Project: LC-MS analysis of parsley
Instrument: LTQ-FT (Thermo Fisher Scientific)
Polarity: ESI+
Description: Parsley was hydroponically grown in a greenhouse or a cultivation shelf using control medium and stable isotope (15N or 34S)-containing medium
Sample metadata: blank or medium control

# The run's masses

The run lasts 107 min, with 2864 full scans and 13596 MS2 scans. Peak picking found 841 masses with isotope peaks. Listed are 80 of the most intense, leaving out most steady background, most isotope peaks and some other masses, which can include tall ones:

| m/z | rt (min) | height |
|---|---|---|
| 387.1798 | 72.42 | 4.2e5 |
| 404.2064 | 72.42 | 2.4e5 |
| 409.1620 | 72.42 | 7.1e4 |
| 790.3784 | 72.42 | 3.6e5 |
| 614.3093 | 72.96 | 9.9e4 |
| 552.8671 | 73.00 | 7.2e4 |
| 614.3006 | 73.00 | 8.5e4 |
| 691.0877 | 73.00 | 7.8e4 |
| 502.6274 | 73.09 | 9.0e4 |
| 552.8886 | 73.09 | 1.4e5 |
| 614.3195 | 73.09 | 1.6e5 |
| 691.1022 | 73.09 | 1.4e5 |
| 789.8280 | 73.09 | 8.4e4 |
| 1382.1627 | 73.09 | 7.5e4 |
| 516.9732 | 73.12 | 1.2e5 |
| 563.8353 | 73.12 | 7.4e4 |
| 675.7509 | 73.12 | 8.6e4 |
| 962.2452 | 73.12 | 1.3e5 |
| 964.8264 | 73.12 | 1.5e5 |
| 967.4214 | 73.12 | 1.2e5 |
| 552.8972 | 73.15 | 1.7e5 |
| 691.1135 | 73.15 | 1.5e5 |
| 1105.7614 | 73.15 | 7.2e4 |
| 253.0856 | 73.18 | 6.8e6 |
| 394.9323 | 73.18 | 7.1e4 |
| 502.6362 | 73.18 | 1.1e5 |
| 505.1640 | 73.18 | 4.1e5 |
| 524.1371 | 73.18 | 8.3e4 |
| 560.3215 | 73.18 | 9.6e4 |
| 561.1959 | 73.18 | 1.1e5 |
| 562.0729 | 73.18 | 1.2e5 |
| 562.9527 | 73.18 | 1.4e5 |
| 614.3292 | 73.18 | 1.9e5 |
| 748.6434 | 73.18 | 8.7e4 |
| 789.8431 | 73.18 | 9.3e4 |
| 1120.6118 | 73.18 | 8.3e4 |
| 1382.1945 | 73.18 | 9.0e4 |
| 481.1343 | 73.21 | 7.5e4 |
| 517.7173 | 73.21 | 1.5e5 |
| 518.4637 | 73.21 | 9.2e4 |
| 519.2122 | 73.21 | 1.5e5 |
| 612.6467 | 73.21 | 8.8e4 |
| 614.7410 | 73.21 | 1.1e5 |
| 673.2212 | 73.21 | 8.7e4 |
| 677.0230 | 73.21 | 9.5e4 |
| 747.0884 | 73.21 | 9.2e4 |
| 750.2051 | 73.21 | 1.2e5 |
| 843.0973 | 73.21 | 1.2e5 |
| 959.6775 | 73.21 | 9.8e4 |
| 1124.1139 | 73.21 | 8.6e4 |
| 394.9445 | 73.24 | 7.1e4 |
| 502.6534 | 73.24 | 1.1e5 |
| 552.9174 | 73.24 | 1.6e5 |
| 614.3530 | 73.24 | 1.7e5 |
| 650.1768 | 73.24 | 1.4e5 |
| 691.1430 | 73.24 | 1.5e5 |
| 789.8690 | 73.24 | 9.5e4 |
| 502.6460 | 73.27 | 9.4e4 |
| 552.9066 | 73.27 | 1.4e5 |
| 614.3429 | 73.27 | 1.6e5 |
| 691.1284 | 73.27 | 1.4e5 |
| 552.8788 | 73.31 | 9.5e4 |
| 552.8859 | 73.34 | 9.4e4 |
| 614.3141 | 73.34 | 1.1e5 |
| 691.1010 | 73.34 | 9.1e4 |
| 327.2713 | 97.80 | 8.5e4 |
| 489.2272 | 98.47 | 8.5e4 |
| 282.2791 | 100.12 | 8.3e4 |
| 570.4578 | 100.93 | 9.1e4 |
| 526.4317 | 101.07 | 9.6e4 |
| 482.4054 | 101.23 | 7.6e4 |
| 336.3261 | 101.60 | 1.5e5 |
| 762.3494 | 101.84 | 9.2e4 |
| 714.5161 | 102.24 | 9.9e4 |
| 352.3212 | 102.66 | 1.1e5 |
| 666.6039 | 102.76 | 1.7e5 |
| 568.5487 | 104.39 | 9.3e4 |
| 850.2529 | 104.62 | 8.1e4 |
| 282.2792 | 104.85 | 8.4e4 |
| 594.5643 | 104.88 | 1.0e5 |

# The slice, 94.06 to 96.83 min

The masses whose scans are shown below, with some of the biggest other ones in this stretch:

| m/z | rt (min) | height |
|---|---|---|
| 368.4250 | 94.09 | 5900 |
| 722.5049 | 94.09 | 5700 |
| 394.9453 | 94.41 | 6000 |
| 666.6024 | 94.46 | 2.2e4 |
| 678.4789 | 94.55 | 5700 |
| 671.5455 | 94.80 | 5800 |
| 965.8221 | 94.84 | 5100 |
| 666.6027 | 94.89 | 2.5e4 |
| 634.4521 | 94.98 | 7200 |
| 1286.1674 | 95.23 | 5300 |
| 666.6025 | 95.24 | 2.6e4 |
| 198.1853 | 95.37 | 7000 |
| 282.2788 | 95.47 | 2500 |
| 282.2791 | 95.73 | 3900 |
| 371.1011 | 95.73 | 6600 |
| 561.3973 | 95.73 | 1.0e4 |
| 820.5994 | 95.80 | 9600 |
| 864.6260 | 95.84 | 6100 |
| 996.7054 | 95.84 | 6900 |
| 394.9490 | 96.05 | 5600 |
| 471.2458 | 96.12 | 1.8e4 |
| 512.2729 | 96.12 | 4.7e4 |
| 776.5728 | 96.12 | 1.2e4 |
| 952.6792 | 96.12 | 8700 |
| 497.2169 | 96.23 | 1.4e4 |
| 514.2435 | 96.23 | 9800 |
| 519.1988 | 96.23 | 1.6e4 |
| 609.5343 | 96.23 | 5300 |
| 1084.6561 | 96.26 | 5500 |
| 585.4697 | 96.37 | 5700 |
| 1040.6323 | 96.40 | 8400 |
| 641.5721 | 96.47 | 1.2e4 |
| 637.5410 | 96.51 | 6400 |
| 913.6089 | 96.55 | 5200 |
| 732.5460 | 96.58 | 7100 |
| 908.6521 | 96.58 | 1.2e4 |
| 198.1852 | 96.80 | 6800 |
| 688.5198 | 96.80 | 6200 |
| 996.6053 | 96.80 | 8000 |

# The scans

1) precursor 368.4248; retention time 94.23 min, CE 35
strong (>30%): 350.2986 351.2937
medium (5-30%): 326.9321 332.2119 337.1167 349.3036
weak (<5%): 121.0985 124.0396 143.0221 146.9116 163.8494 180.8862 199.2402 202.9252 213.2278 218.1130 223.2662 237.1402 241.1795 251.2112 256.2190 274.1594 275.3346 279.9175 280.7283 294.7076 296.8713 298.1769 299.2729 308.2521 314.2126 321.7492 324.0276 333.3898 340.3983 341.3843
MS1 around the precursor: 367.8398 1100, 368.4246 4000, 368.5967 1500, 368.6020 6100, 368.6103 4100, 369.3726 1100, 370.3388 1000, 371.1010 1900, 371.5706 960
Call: Ion formula probably C25H54N+. Some main peaks are unassigned, so the spectrum may be mixed. The spectrum may be mixed.

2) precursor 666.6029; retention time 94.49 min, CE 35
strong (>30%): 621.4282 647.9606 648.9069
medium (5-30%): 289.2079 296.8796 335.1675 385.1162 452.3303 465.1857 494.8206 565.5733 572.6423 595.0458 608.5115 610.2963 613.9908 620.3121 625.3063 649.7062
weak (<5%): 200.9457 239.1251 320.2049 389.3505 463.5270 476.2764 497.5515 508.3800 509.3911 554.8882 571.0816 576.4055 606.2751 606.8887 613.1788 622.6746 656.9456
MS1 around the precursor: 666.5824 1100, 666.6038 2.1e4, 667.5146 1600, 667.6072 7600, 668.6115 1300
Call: Ion formula probably C41H80NO5+. This scan alone may not settle the call. Some main peaks are unassigned, so the spectrum may be mixed.

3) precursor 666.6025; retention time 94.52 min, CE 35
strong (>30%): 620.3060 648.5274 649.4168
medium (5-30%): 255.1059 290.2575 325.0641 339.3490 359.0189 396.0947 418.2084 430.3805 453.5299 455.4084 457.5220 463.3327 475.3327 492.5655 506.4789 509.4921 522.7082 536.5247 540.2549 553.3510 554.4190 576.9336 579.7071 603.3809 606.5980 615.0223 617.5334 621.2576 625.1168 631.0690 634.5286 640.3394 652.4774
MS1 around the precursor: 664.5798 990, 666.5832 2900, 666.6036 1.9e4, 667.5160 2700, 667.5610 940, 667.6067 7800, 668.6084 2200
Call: Ion formula probably C41H80NO5+. This scan alone may not settle the call. Some main peaks are unassigned, so the spectrum may be mixed.

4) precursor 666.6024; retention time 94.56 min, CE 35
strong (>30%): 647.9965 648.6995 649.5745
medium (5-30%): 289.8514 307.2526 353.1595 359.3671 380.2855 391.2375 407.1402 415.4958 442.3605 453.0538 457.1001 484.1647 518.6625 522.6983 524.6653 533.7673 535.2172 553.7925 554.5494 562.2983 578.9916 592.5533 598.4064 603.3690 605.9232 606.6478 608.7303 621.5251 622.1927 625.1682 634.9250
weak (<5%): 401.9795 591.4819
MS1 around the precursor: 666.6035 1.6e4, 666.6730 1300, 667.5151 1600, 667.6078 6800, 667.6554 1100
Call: Ion formula probably C41H80NO5+. Some main peaks are unassigned, so the spectrum may be mixed.

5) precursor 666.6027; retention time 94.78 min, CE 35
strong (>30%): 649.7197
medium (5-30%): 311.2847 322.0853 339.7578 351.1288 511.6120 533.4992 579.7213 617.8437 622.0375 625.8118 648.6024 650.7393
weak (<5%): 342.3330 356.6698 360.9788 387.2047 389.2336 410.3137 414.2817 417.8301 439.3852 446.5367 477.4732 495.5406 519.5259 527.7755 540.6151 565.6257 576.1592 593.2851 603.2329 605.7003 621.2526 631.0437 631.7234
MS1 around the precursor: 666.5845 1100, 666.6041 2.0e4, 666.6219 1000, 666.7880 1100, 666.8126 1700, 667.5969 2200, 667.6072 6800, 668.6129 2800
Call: Ion formula probably C41H80NO5+. Some main peaks are unassigned, so the spectrum may be mixed.

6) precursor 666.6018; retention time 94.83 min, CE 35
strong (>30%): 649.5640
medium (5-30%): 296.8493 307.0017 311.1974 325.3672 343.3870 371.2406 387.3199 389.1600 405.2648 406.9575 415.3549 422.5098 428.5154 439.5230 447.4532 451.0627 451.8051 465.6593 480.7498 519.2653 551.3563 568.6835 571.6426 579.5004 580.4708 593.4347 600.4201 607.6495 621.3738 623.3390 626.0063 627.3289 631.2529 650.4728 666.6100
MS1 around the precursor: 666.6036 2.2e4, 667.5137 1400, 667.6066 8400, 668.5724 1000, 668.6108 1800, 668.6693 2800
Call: Ion formula probably C41H80NO5+. This scan alone may not settle the call. Some main peaks are unassigned, so the spectrum may be mixed.

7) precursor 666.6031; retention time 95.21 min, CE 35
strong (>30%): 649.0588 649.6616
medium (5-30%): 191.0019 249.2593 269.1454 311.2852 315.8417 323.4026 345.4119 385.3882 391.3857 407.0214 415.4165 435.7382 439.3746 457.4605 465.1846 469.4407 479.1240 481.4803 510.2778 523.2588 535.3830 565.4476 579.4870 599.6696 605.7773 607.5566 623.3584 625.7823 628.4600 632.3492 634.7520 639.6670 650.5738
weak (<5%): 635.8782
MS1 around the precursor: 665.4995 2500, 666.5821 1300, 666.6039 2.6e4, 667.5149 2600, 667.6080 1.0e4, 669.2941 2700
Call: Ion formula probably C41H80NO5+. This scan alone may not settle the call. Some main peaks are unassigned, so the spectrum may be mixed.

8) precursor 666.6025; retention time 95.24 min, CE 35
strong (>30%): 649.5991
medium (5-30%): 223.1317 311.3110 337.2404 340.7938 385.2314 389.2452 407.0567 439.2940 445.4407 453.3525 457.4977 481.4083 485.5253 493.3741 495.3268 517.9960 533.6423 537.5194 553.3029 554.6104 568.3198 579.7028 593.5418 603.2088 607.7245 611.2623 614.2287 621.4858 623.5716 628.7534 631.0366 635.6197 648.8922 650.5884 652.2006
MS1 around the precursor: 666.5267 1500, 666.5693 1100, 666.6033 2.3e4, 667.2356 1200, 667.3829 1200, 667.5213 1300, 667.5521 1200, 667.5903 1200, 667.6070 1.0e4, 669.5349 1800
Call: Ion formula probably C41H80NO5+.

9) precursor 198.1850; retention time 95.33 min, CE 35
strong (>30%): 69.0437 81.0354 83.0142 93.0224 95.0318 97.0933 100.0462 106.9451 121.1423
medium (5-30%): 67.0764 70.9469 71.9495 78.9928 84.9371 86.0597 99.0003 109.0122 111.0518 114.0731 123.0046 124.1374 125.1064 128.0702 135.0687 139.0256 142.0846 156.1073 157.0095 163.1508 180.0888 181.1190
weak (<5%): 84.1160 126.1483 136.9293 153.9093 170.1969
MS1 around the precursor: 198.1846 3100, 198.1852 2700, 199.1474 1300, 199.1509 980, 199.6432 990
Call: Ion formula probably C12H24NO+. Some main peaks are unassigned, so the spectrum may be mixed.

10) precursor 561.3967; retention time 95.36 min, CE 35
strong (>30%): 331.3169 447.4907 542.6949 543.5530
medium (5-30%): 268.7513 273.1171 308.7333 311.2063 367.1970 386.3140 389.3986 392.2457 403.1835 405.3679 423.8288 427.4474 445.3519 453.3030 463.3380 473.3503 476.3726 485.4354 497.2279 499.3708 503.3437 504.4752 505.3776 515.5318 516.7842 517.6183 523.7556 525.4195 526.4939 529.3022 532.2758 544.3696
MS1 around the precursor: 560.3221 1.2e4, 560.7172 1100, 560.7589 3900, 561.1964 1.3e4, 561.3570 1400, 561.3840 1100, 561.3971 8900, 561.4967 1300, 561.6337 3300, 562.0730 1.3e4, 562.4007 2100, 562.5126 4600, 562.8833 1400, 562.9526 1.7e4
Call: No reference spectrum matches. No formula scored well. The spectrum may be mixed.

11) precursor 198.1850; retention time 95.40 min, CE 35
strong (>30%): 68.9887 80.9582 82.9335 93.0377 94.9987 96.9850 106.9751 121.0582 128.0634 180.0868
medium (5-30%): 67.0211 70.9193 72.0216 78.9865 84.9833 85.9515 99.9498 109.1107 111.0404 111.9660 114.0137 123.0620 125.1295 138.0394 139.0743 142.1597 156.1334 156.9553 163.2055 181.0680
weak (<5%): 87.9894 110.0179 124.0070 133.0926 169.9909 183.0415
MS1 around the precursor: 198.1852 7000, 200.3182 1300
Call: Ion formula probably C12H24NO+. Some main peaks are unassigned, so the spectrum may be mixed.

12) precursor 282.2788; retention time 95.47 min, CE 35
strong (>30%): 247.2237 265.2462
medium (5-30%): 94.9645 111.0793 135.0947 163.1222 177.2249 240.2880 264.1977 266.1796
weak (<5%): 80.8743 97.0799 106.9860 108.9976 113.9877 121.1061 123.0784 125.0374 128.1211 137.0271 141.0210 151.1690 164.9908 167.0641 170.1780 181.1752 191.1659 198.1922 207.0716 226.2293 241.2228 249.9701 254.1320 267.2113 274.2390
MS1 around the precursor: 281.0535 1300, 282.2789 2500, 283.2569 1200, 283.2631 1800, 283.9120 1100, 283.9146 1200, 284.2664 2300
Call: Ion formula probably C18H36NO+. Some main peaks are unassigned, so the spectrum may be mixed.

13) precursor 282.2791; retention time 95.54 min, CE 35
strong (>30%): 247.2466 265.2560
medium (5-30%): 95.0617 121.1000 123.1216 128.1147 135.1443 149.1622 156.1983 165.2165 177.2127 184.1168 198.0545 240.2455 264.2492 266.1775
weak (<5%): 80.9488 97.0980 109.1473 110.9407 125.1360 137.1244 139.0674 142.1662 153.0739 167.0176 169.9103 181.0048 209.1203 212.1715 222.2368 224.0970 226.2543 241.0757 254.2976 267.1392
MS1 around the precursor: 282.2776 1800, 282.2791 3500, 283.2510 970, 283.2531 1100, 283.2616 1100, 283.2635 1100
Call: Ion formula probably C18H36NO+. Some main peaks are unassigned, so the spectrum may be mixed.

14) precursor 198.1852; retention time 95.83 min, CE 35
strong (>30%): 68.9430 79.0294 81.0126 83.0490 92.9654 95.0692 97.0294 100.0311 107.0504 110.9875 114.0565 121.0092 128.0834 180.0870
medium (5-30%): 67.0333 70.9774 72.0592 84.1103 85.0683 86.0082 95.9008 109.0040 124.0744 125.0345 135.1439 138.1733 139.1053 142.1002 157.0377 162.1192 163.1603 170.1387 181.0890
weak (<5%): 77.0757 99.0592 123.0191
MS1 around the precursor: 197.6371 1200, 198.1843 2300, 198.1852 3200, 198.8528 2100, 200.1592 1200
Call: Ion formula probably C12H24NO+. Some main peaks are unassigned, so the spectrum may be mixed. The spectrum may be mixed.

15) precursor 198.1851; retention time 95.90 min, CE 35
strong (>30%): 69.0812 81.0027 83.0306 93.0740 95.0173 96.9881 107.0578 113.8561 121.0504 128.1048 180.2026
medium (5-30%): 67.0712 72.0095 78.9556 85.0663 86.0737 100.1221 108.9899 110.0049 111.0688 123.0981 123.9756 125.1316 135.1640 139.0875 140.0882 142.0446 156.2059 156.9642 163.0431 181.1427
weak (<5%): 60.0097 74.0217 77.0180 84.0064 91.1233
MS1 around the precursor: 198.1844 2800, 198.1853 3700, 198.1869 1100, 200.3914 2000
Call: Ion formula probably C12H24NO+. Some main peaks are unassigned, so the spectrum may be mixed. The spectrum may be mixed.

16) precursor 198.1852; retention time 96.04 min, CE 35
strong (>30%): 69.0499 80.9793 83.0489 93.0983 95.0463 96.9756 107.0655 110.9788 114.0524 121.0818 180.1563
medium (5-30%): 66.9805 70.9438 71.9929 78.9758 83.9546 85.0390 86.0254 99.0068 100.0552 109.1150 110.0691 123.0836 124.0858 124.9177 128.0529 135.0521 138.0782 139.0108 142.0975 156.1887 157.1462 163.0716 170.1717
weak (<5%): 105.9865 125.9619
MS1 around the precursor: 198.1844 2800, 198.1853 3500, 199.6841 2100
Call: Ion formula probably C12H24NO+. Some main peaks are unassigned, so the spectrum may be mixed.

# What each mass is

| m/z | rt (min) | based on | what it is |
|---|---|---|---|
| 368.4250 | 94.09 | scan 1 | tentatively C25H54N+ (the spectrum may be mixed) |
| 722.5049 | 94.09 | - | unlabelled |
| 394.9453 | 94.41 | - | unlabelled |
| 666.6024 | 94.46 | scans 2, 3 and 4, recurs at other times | tentatively C41H80NO5+ (the spectrum may be mixed) (perhaps background, or a peak's tail) |
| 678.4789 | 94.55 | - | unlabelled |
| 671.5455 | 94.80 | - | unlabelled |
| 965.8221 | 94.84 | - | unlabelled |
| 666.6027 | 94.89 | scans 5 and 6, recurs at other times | tentatively C41H80NO5+ (the spectrum may be mixed) (perhaps background, or a peak's tail) |
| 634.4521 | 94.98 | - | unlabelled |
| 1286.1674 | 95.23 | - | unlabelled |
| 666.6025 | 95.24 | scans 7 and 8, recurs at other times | tentatively C41H80NO5+ (the spectrum may be mixed) (perhaps background, or a peak's tail) |
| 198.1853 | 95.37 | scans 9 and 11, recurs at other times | tentatively C12H24NO+ (the spectrum may be mixed) (perhaps background, or a peak's tail) |
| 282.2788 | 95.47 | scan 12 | tentatively C18H36NO+ (the spectrum may be mixed) |
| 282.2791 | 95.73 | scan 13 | tentatively C18H36NO+ (the spectrum may be mixed) |
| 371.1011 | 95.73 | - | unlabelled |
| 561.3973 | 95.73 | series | likely a PEG-type polymer or detergent, in a series with steps of C2H4O |
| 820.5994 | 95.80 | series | likely a PEG-type polymer or detergent, in a series with steps of C2H4O |
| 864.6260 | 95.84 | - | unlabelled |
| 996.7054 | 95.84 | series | likely a PEG-type polymer or detergent, in a series with steps of C2H4O |
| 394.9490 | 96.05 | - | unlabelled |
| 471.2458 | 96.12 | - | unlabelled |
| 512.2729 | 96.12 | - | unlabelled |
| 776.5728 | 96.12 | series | likely a PEG-type polymer or detergent, in a series with steps of C2H4O |
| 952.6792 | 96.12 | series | likely a PEG-type polymer or detergent, in a series with steps of C2H4O |
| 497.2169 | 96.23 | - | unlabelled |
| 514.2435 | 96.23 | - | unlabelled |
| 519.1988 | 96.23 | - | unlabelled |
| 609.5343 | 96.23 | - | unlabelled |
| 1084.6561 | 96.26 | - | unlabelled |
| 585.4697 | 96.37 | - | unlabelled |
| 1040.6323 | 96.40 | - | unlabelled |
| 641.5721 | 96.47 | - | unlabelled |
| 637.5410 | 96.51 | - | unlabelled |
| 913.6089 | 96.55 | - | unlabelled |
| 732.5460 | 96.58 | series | likely a PEG-type polymer or detergent, in a series with steps of C2H4O |
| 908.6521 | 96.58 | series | likely a PEG-type polymer or detergent, in a series with steps of C2H4O |
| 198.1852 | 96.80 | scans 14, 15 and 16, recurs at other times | tentatively C12H24NO+ (the spectrum may be mixed) (perhaps background, or a peak's tail) |
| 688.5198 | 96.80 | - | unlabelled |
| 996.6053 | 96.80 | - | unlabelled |